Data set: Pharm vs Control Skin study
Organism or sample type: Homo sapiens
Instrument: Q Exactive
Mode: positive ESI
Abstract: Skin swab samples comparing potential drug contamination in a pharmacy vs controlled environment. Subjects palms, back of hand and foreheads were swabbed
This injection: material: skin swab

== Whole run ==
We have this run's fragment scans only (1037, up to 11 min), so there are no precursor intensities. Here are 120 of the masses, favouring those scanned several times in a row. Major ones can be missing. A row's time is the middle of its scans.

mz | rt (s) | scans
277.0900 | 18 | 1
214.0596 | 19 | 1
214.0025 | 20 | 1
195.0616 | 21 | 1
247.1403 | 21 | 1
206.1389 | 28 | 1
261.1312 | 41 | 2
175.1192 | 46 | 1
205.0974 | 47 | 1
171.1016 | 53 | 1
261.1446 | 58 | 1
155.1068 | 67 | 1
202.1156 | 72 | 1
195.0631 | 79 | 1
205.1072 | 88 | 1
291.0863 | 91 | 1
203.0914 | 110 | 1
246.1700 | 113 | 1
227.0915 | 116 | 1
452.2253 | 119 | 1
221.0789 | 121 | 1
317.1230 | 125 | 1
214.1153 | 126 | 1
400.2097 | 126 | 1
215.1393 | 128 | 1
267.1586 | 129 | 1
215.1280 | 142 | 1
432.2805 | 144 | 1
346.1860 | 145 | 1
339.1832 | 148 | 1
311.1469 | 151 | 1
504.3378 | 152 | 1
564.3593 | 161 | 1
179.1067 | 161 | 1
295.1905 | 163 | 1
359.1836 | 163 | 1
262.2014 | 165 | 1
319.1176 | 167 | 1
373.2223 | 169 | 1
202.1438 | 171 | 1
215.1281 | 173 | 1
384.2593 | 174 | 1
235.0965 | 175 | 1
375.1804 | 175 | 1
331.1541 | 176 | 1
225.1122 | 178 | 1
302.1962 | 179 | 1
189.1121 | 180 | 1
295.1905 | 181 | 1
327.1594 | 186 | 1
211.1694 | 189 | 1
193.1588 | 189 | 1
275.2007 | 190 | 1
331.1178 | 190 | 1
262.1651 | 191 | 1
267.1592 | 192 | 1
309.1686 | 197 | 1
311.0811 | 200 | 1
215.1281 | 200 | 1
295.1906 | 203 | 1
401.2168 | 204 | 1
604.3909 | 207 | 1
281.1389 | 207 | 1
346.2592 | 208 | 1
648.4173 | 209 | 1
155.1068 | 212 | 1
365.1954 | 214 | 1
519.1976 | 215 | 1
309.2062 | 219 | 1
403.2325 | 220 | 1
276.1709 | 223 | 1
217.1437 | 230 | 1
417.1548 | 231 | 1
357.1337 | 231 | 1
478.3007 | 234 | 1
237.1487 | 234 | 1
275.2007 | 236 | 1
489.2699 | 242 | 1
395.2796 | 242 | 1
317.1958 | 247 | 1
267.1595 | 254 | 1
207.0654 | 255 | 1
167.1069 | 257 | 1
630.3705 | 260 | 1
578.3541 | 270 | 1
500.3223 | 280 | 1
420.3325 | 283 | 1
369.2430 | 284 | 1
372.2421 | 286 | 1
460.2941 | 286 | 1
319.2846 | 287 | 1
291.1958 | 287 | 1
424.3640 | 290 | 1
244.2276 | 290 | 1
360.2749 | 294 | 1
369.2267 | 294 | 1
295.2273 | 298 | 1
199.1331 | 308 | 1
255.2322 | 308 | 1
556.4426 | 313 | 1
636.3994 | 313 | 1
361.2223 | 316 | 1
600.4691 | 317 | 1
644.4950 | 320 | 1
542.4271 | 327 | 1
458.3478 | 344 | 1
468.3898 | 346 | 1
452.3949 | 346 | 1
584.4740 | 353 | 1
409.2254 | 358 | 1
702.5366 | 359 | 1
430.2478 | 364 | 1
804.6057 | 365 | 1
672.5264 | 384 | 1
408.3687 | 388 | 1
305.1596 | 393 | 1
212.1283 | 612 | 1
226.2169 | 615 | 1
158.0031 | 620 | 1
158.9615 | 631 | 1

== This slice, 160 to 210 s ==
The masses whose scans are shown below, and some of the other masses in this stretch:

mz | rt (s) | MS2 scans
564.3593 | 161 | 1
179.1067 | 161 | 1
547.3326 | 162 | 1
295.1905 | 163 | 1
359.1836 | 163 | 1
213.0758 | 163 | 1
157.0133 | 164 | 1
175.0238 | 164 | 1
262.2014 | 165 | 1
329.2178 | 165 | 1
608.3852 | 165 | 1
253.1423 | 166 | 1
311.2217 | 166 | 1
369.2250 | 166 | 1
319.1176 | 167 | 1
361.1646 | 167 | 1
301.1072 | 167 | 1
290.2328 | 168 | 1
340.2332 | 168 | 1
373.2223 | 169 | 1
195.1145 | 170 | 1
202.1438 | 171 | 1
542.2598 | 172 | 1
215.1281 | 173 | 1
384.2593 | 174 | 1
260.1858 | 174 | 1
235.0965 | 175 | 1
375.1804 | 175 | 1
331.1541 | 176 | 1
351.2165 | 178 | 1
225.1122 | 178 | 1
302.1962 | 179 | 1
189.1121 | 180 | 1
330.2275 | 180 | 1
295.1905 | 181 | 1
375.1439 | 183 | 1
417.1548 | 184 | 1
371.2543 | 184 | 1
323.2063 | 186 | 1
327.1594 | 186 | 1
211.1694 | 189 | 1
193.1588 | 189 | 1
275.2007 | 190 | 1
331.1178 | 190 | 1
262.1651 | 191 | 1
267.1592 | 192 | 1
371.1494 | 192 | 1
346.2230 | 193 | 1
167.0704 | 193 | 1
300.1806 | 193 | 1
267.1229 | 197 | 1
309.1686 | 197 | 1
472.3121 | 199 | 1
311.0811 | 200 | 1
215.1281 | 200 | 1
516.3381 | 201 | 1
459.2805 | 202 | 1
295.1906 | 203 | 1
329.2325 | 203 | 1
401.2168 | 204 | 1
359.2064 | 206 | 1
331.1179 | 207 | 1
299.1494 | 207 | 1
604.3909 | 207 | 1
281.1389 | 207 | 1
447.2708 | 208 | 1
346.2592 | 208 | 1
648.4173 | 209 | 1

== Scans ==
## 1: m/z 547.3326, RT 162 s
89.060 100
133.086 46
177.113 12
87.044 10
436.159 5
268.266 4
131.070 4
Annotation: [M+H]+ of C24H50O13, probably dodecaethylene glycol, OCCOCCOCCOCCOCCOCCOCCOCCOCCOCCOCCOCCO. (p = 0.84). Likely class: Organooxygen compounds.
Fragment ions: 87.044 = C4H7O2+ | 89.060 = C4H9O2+ (*CCOCCO) | 131.070 = C6H11O3+ | 133.086 = C6H13O3+ (*CCOCCOCCO) | 177.113 = C8H17O4+ (*CCOCCOCCOCCO)
Ranked candidates for C24H50O13 [M+H]+: dodecaethylene glycol, OCCOCCOCCOCCOCCOCCOCCOCCOCCOCCOCCOCCO (84%) | something else (16%)

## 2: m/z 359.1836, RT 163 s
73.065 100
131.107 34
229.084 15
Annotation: Candidate ion formulas, none certain: C14H32O8P+, score 0.45; C19H28NaO5+, score 0.11. Small ions: 131.107 C7H15O2+, 73.065 C4H9O+.

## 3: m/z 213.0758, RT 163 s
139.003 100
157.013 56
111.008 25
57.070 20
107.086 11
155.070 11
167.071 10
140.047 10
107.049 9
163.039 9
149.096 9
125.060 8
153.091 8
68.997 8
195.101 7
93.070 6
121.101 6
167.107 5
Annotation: Ion C10H13O5+, likely [M+H]+ of C10H12O5; structure open. (p = 0.71).
Fragment ions: 57.070 = C4H9+ | 68.997 = C3HO2+ | 93.070 = C7H9+ | 107.049 = C7H7O+ | 107.086 = C8H11+ | 111.008 = C5H3O3+ | 125.060 = C7H9O2+ loss of C3H4O3 | 155.070 = C8H11O3+ loss of C2H2O2 | 157.013 = C6H5O5+ loss of C4H8 | 163.039 = C9H7O3+ | 167.071 = C9H11O3+ loss of CH2O2
Ranked candidates for C10H12O5 [M+H]+: butyl 2-(2,5-dioxofuran-3-yl)acetate, CCCCOC(=O)CC1=CC(=O)OC1=O (8%) | 5-butoxycarbonylfuran-2-carboxylic acid, CCCCOC(=O)c1ccc(C(=O)O)o1 (4%) | CC(C)COC(=O)C=C1C=C(O)C(=O)O1 (4%) | something else (84%)

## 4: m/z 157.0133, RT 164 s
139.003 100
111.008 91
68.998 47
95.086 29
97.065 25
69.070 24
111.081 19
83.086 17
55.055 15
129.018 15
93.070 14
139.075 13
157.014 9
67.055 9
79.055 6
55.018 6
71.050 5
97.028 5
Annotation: Ion C6H5O5+, likely [M+H]+ of C6H4O5; structure open. (p = 0.80).
Fragment ions: 55.018 = C3H3O+ | 68.998 = C3HO2+ loss of C3H4O3 | 111.008 = C5H3O3+ loss of CH2O2 | 129.018 = C5H5O4+ loss of CO | 157.014 = precursor
Ranked candidates for C6H4O5 [M+H]+: 2-hydroxy-6-oxopyran-4-carboxylic acid, O=C(O)c1cc(O)oc(=O)c1 (3%) | 2,5-Furandicarboxylic acid, O=C(O)c1ccc(C(=O)O)o1 (3%) | 4-hydroxy-6-oxopyran-3-carboxylic acid, O=C(O)c1coc(=O)cc1O (3%) | 4-hydroxy-6-oxopyran-2-carboxylic acid, O=C(O)c1cc(O)cc(=O)o1 (3%) | something else (88%)

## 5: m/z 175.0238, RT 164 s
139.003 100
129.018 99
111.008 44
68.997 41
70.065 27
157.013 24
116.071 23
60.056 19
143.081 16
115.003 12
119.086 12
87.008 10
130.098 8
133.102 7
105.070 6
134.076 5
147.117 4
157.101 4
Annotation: Neutral losses: H2O to 157.013, 2 H2O to 139.003, CH2O2 to 129.018, CH2O2 + H2O to 111.008. Small ions: 157.013 C6H5O5+, 129.018 C5H5O4+, 115.003 C4H3O4+, 111.008 C5H3O3+, 87.008 C3H3O3+.

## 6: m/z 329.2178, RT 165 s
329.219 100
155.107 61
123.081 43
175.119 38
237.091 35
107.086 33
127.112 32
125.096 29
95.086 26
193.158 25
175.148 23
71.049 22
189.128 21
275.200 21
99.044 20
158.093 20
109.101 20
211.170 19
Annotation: Best ion formula, uncertain: C15H29N4O4+. This scan alone may not settle the call. (p = 0.73).
Fragment ions: 71.049 = C4H7O+ | 95.086 = C7H11+ | 99.044 = C5H7O2+ | 107.086 = C8H11+ | 109.101 = C8H13+ | 123.081 = C8H11O+ | 125.096 = C8H13O+ | 127.112 = C8H15O+ | 155.107 = C9H15O2+ | 158.093 = C6H12N3O2+ | 175.119 = C6H15N4O2+ | 175.148 = C13H19+ | 189.128 = C13H17O+ | 193.158 = C13H21O+ | 211.170 = C13H23O2+ | 329.219 = precursor

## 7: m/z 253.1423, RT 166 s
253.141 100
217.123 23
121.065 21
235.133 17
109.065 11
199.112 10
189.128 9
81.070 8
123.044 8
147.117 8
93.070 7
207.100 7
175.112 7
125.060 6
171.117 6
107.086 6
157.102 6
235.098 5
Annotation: Neutral losses: C2H6O to 207.100, 3 H2O to 199.112. Small ions: 147.117 C11H15+, 125.060 C7H9O2+, 123.044 C7H7O2+, 121.065 C8H9O+, 109.065 C7H9O+, 107.086 C8H11+, 93.070 C7H9+, 81.070 C6H9+.

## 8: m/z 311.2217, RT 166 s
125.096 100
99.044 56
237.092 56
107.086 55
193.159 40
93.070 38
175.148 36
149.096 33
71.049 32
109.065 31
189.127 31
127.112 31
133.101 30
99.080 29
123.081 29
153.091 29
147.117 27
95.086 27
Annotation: A weak lead: FA 18:3;O2, C18H30O4, [M+H]+. (p = 0.57).
Fragment ions: 71.049 = C4H7O+ | 93.070 = C7H9+ | 95.086 = C7H11+ | 99.044 = C5H7O2+ | 99.080 = C6H11O+ | 107.086 = C8H11+ | 109.065 = C7H9O+ | 123.081 = C8H11O+ | 125.096 = C8H13O+ | 127.112 = C8H15O+ | 133.101 = C10H13+ | 147.117 = C11H15+ | 149.096 = C10H13O+ | 153.091 = C9H13O2+ | 175.148 = C13H19+ | 193.159 = C13H21O+

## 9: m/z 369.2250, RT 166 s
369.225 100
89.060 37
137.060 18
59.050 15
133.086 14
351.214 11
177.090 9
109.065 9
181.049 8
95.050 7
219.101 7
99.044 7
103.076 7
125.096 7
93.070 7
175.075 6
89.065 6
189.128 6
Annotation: Candidate ion formulas, none certain: C18H34NaO6+, score 0.20. Neutral losses: H2O to 351.214. Small ions: 133.086 C6H13O3+, 125.096 C8H13O+, 109.065 C7H9O+, 103.076 C5H11O2+, 99.044 C5H7O2+, 95.050 C6H7O+, 93.070 C7H9+, 89.060 C4H9O2+, 59.050 C3H7O+.

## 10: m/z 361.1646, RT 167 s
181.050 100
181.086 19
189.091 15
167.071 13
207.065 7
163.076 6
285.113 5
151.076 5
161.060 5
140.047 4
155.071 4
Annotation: Ion C20H25O6+, likely [M+H]+ of C20H24O6; structure open. (p = 0.74).
Fragment ions: 151.076 = C9H11O2+ | 155.071 = C8H11O3+ | 161.060 = C10H9O2+ | 163.076 = C10H11O2+ | 167.071 = C9H11O3+ | 181.050 = C9H9O4+ | 181.086 = C10H13O3+ | 189.091 = C12H13O2+ | 207.065 = C11H11O4+ | 285.113 = C17H17O4+ loss of C3H8O2

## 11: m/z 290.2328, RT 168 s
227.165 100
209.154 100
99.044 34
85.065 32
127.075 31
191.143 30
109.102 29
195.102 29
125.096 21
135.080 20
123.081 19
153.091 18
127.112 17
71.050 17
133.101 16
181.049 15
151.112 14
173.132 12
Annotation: Best ion formula, uncertain: C15H32NO4+. (p = 0.59).
Fragment ions: 71.050 = C4H7O+ | 85.065 = C5H9O+ | 99.044 = C5H7O2+ | 109.102 = C8H13+ | 123.081 = C8H11O+ | 125.096 = C8H13O+ | 127.075 = C7H11O2+ | 127.112 = C8H15O+ | 133.101 = C10H13+ | 135.080 = C9H11O+ | 151.112 = C10H15O+ | 153.091 = C9H13O2+ | 173.132 = C13H17+ | 191.143 = C13H19O+ | 209.154 = C13H21O2+ | 227.165 = C13H23O3+

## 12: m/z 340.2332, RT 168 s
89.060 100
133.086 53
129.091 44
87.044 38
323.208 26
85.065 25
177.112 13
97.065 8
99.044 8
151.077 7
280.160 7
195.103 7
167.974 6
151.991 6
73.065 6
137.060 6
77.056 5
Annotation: Tentatively C=CCOCCOCCOCCOCCOCCOCCO (C15H30O7, [M+NH4]+). (p = 0.54).
Fragment ions: 73.065 = C4H9O+ | 85.065 = C5H9O+ | 87.044 = C4H7O2+ | 89.060 = C4H9O2+ | 97.065 = C6H9O+ | 99.044 = C5H7O2+ | 129.091 = C7H13O2+ | 133.086 = C6H13O3+ | 137.060 = C8H9O2+ | 177.112 = C8H17O4+
Ranked candidates for C15H30O7 [M+NH4]+: C=CCOCCOCCOCCOCCOCCOCCO (54%) | C=C(C)OCCOCCOCCOCCOCCOCCO (4%) | something else (42%)

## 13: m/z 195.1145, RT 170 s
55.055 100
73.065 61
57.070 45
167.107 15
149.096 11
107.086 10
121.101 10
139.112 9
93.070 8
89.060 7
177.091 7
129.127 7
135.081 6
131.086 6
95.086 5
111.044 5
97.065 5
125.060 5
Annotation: Composition C13H16Na+; not identified further. This ion alone may not settle the call. (p = 0.97).
Fragment ions: 55.055 = C4H7+ | 57.070 = C4H9+ | 93.070 = C7H9+ | 95.086 = C7H11+ | 107.086 = C8H11+ loss of C5H5Na | 121.101 = C9H13+ loss of C4H3Na | 131.086 = C10H11+ loss of C3H5Na

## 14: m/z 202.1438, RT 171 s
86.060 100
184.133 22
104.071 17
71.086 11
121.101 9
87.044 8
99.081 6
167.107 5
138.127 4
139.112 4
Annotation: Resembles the [M+H]+ spectrum of Val-C6:0 (CCCCCC(=O)NC(C(=O)O)C(C)C, m/z 216.1594); the precursor differs by -CH2. Likely C10H19NO3, observed as [M+H]+. Most simply one CH2 fewer (demethylated form or lower homolog), position undetermined. Treat the relationship as a lead only.
Fragment ions: 86.060 = C4H8NO+ | 87.044 = C4H7O2+ | 99.081 = C6H11O+ | 104.071 = C4H10NO2+ loss of C6H10O | 121.101 = C9H13+ | 138.127 = C9H16N+ loss of CH2O2 + H2O | 139.112 = C9H15O+ loss of CH5NO2 | 167.107 = C10H15O2+ loss of H2O + NH3 | 184.133 = C10H18NO2+ loss of H2O

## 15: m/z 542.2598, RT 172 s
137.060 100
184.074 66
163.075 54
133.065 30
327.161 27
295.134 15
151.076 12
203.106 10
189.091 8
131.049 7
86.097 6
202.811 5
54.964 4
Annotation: Level 4: C26H40NO11+.
Fragment ions: 131.049 = C9H7O+ | 133.065 = C9H9O+ | 137.060 = C8H9O2+ | 151.076 = C9H11O2+ | 163.075 = C10H11O2+ | 189.091 = C12H13O2+ | 203.106 = C13H15O2+ | 295.134 = C19H19O3+

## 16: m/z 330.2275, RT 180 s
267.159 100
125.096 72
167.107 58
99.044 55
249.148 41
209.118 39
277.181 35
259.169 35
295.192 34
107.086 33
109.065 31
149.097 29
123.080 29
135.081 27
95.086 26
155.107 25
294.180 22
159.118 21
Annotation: Ion C17H32NO5+, likely [M+NH4]+ of C17H28O5; structure open. (p = 0.96).
Fragment ions: 95.086 = C7H11+ | 99.044 = C5H7O2+ | 107.086 = C8H11+ | 109.065 = C7H9O+ | 123.080 = C8H11O+ | 125.096 = C8H13O+ | 135.081 = C9H11O+ | 149.097 = C10H13O+ | 155.107 = C9H15O2+ | 167.107 = C10H15O2+ | 249.148 = C15H21O3+ | 259.169 = C17H23O2+ | 267.159 = C15H23O4+ | 277.181 = C17H25O3+ loss of 2 H2O + NH3

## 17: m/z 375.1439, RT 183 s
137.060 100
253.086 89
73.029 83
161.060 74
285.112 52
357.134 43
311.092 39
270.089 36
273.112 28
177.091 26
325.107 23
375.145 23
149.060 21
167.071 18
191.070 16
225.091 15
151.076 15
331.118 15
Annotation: Composition C20H23O7+; not identified further. (p = 0.99).
Fragment ions: 73.029 = C3H5O2+ | 137.060 = C8H9O2+ | 149.060 = C9H9O2+ | 151.076 = C9H11O2+ | 161.060 = C10H9O2+ | 167.071 = C9H11O3+ | 177.091 = C11H13O2+ | 191.070 = C11H11O3+ | 225.091 = C15H13O2+ | 253.086 = C16H13O3+ | 270.089 = C16H14O4+• | 273.112 = C16H17O4+ | 285.112 = C17H17O4+ loss of C3H6O3 | 311.092 = C18H15O5+ | 325.107 = C19H17O5+ | 331.118 = C18H19O6+ loss of C2H4O | 357.134 = C20H21O6+ loss of H2O | 375.145 = precursor

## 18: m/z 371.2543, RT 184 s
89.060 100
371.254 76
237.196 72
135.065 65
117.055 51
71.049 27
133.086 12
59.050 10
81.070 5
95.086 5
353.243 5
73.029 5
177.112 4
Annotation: Composition C19H35N2O5+; not identified further. (p = 0.94).
Fragment ions: 59.050 = C3H7O+ | 71.049 = C4H7O+ | 73.029 = C3H5O2+ | 81.070 = C6H9+ | 95.086 = C7H11+ | 117.055 = C5H9O3+ | 135.065 = C5H11O4+ | 237.196 = C14H25N2O+ | 353.243 = C19H33N2O4+ loss of H2O | 371.254 = precursor

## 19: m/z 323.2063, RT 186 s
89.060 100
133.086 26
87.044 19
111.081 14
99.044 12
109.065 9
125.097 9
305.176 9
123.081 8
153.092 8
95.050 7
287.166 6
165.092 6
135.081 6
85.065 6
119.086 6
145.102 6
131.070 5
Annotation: Composition C15H31O7+; not identified further. This ion alone may not settle the call. (p = 0.91).
Fragment ions: 85.065 = C5H9O+ | 87.044 = C4H7O2+ | 89.060 = C4H9O2+ | 95.050 = C6H7O+ | 99.044 = C5H7O2+ | 109.065 = C7H9O+ | 111.081 = C7H11O+ | 119.086 = C9H11+ | 123.081 = C8H11O+ | 125.097 = C8H13O+ | 131.070 = C6H11O3+ | 133.086 = C6H13O3+ | 135.081 = C9H11O+ | 145.102 = C11H13+ | 153.092 = C9H13O2+

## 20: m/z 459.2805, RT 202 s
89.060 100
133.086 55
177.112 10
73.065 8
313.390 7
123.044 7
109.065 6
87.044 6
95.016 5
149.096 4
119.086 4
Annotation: Likely decaethylene glycol, OCCOCCOCCOCCOCCOCCOCCOCCOCCOCCO or a close isomer (C20H42O11, [M+H]+). (p = 0.85). Likely class: Organooxygen compounds.
Fragment ions: 73.065 = C4H9O+ | 87.044 = C4H7O2+ | 89.060 = C4H9O2+ | 109.065 = C7H9O+ | 119.086 = C9H11+ | 123.044 = C7H7O2+ | 133.086 = C6H13O3+ | 149.096 = C10H13O+ | 177.112 = C8H17O4+
Ranked candidates for C20H42O11 [M+H]+: decaethylene glycol, OCCOCCOCCOCCOCCOCCOCCOCCOCCOCCO (44%) | something else (56%)

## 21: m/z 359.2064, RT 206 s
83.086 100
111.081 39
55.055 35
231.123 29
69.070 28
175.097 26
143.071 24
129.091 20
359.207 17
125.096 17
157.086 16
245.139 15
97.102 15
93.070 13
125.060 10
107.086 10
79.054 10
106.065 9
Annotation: Best ion formula, uncertain: C18H31O7+. (p = 0.57).
Fragment ions: 55.055 = C4H7+ | 69.070 = C5H9+ | 79.054 = C6H7+ | 83.086 = C6H11+ | 93.070 = C7H9+ | 97.102 = C7H13+ | 107.086 = C8H11+ | 111.081 = C7H11O+ | 125.060 = C7H9O2+ | 125.096 = C8H13O+ | 129.091 = C7H13O2+ | 143.071 = C7H11O3+ | 157.086 = C8H13O3+ | 175.097 = C8H15O4+ | 231.123 = C11H19O5+ | 245.139 = C12H21O5+ | 359.207 = precursor
Ranked candidates for C18H30O7 [M+H]+: 9-[(8-carboxyoctanoyl)oxy]-9-oxononanoic acid, O=C(O)CCCCCCCC(=O)OC(=O)CCCCCCCC(=O)O (16%) | something else (84%)

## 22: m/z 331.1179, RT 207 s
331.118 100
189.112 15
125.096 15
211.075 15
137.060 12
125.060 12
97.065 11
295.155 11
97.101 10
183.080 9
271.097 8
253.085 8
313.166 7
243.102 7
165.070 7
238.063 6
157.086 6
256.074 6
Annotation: Composition C18H19O6+; not identified further. (p = 0.99).
Fragment ions: 97.065 = C6H9O+ | 97.101 = C7H13+ | 125.060 = C7H9O2+ | 125.096 = C8H13O+ | 137.060 = C8H9O2+ | 157.086 = C8H13O3+ | 165.070 = C13H9+ | 183.080 = C13H11O+ | 211.075 = C14H11O2+ | 238.063 = C15H10O3+• | 243.102 = C15H15O3+ loss of C3H4O3 | 253.085 = C16H13O3+ loss of C2H6O3 | 256.074 = C15H12O4+• | 271.097 = C16H15O4+ loss of C2H4O2 | 331.118 = precursor

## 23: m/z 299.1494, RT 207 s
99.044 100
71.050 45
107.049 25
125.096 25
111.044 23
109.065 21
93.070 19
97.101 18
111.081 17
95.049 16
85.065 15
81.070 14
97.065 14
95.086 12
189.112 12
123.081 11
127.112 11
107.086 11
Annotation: Ion C15H23O6+, likely [M+H]+ of C15H22O6; structure open. (p = 0.75).
Fragment ions: 71.050 = C4H7O+ | 81.070 = C6H9+ | 85.065 = C5H9O+ | 93.070 = C7H9+ | 95.049 = C6H7O+ | 95.086 = C7H11+ | 97.065 = C6H9O+ | 97.101 = C7H13+ | 99.044 = C5H7O2+ | 107.049 = C7H7O+ | 107.086 = C8H11+ | 109.065 = C7H9O+ | 111.044 = C6H7O2+ | 111.081 = C7H11O+ | 123.081 = C8H11O+ | 125.096 = C8H13O+ | 127.112 = C8H15O+ | 189.112 = C9H17O4+

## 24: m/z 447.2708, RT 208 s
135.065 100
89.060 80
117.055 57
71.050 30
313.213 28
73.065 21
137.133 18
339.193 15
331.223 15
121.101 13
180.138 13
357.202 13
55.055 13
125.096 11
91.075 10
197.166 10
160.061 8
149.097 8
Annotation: Candidate ion formulas, none certain: C21H39N2O8+, score 0.42. Small ions: 160.061 C6H10NO4+, 149.097 C10H13O+, 137.133 C10H17+, 135.065 C5H11O4+, 125.096 C8H13O+, 121.101 C9H13+, 117.055 C5H9O3+, 91.075 C4H11O2+, 89.060 C4H9O2+, 73.065 C4H9O+, 71.050 C4H7O+, 55.055 C4H7+.

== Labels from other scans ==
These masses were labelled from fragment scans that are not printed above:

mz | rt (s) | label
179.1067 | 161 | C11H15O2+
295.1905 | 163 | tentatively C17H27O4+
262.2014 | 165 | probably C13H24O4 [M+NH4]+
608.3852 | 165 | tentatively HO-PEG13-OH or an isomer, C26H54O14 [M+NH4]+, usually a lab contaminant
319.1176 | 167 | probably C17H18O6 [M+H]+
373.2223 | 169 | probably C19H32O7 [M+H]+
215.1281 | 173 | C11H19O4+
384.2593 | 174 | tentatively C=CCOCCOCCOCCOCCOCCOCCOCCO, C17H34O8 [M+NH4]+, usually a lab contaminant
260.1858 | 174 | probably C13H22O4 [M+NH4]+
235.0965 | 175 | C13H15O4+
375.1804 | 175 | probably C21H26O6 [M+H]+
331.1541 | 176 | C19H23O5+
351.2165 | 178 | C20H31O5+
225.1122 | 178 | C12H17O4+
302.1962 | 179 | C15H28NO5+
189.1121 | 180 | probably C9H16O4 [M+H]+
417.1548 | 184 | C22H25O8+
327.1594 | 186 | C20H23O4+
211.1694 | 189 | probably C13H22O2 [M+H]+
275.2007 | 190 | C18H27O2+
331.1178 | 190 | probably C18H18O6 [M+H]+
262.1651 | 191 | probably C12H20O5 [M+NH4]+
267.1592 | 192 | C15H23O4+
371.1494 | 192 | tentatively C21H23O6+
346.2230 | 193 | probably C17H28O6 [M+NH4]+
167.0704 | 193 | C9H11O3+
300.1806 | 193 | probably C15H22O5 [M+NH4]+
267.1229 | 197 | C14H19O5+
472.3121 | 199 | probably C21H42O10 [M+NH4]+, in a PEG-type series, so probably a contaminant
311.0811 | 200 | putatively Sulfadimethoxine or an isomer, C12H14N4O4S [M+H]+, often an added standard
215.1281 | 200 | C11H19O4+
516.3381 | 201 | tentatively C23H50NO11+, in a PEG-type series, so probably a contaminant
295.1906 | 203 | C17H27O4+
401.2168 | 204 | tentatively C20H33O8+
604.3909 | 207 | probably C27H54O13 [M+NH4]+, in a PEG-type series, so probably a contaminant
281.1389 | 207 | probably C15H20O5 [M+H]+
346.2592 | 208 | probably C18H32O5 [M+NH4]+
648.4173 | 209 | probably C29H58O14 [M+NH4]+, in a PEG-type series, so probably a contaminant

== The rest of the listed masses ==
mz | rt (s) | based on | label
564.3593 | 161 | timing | probably [M+NH4]+ of the molecule that gives 547.3326 (likely dodecaethylene glycol), usually a lab contaminant
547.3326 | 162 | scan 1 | likely dodecaethylene glycol, C24H50O13 [M+H]+, usually a lab contaminant
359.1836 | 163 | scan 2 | unassigned
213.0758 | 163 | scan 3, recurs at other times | probably C10H12O5 [M+H]+ (perhaps background, or a peak's tail)
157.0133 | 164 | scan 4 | probably C6H4O5 [M+H]+
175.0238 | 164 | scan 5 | unassigned
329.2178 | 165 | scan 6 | tentatively C15H29N4O4+
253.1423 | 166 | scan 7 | unassigned
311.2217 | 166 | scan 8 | tentatively FA 18:3;O2, C18H30O4 [M+H]+
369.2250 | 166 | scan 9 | unassigned
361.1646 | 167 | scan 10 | probably C20H24O6 [M+H]+
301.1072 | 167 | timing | probably [M+H-H2O]+ of the molecule that gives 319.1176 (C17H18O6)
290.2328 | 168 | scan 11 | tentatively C15H32NO4+
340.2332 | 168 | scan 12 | tentatively C=CCOCCOCCOCCOCCOCCOCCO, C15H30O7 [M+NH4]+, usually a lab contaminant
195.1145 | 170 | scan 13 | probably C13H16Na+
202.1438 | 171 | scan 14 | probably C10H19NO3 [M+H]+
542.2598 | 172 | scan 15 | C26H40NO11+
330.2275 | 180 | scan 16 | probably C17H28O5 [M+NH4]+
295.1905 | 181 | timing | probably [M+H-H2O]+ of the molecule that gives 330.2275 (C17H28O5)
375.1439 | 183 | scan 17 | C20H23O7+
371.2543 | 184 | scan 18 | C19H35N2O5+
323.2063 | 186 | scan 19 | probably C15H31O7+
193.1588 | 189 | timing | probably [M+H-H2O]+ of the molecule that gives 211.1694 (C13H22O2)
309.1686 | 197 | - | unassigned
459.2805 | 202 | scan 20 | likely decaethylene glycol or an isomer, C20H42O11 [M+H]+, usually a lab contaminant
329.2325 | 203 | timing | probably [M+H]+ of the molecule that gives 346.2592 (C18H32O5)
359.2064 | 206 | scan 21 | tentatively C18H31O7+
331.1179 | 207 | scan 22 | C18H19O6+
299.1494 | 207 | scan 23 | probably C15H22O6 [M+H]+
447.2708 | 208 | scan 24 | unassigned

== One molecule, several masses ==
- At 162 s, 2 masses probably come from one molecule, likely dodecaethylene glycol (C24H50O13), usually a lab contaminant: 547.3326 [M+H]+ and 564.3593 [M+NH4]+.
- At 167 s, 2 masses probably come from one molecule, C17H18O6: 319.1176 [M+H]+ and 301.1072 [M+H-H2O]+.
- At 180 s, 2 masses probably come from one molecule, C17H28O5: 330.2275 [M+NH4]+ and 295.1905 [M+H-H2O]+.
- At 189 s, 2 masses probably come from one molecule, C13H22O2: 211.1694 [M+H]+ and 193.1588 [M+H-H2O]+.
- At 208 s, 2 masses probably come from one molecule, C18H32O5: 346.2592 [M+NH4]+ and 329.2325 [M+H]+.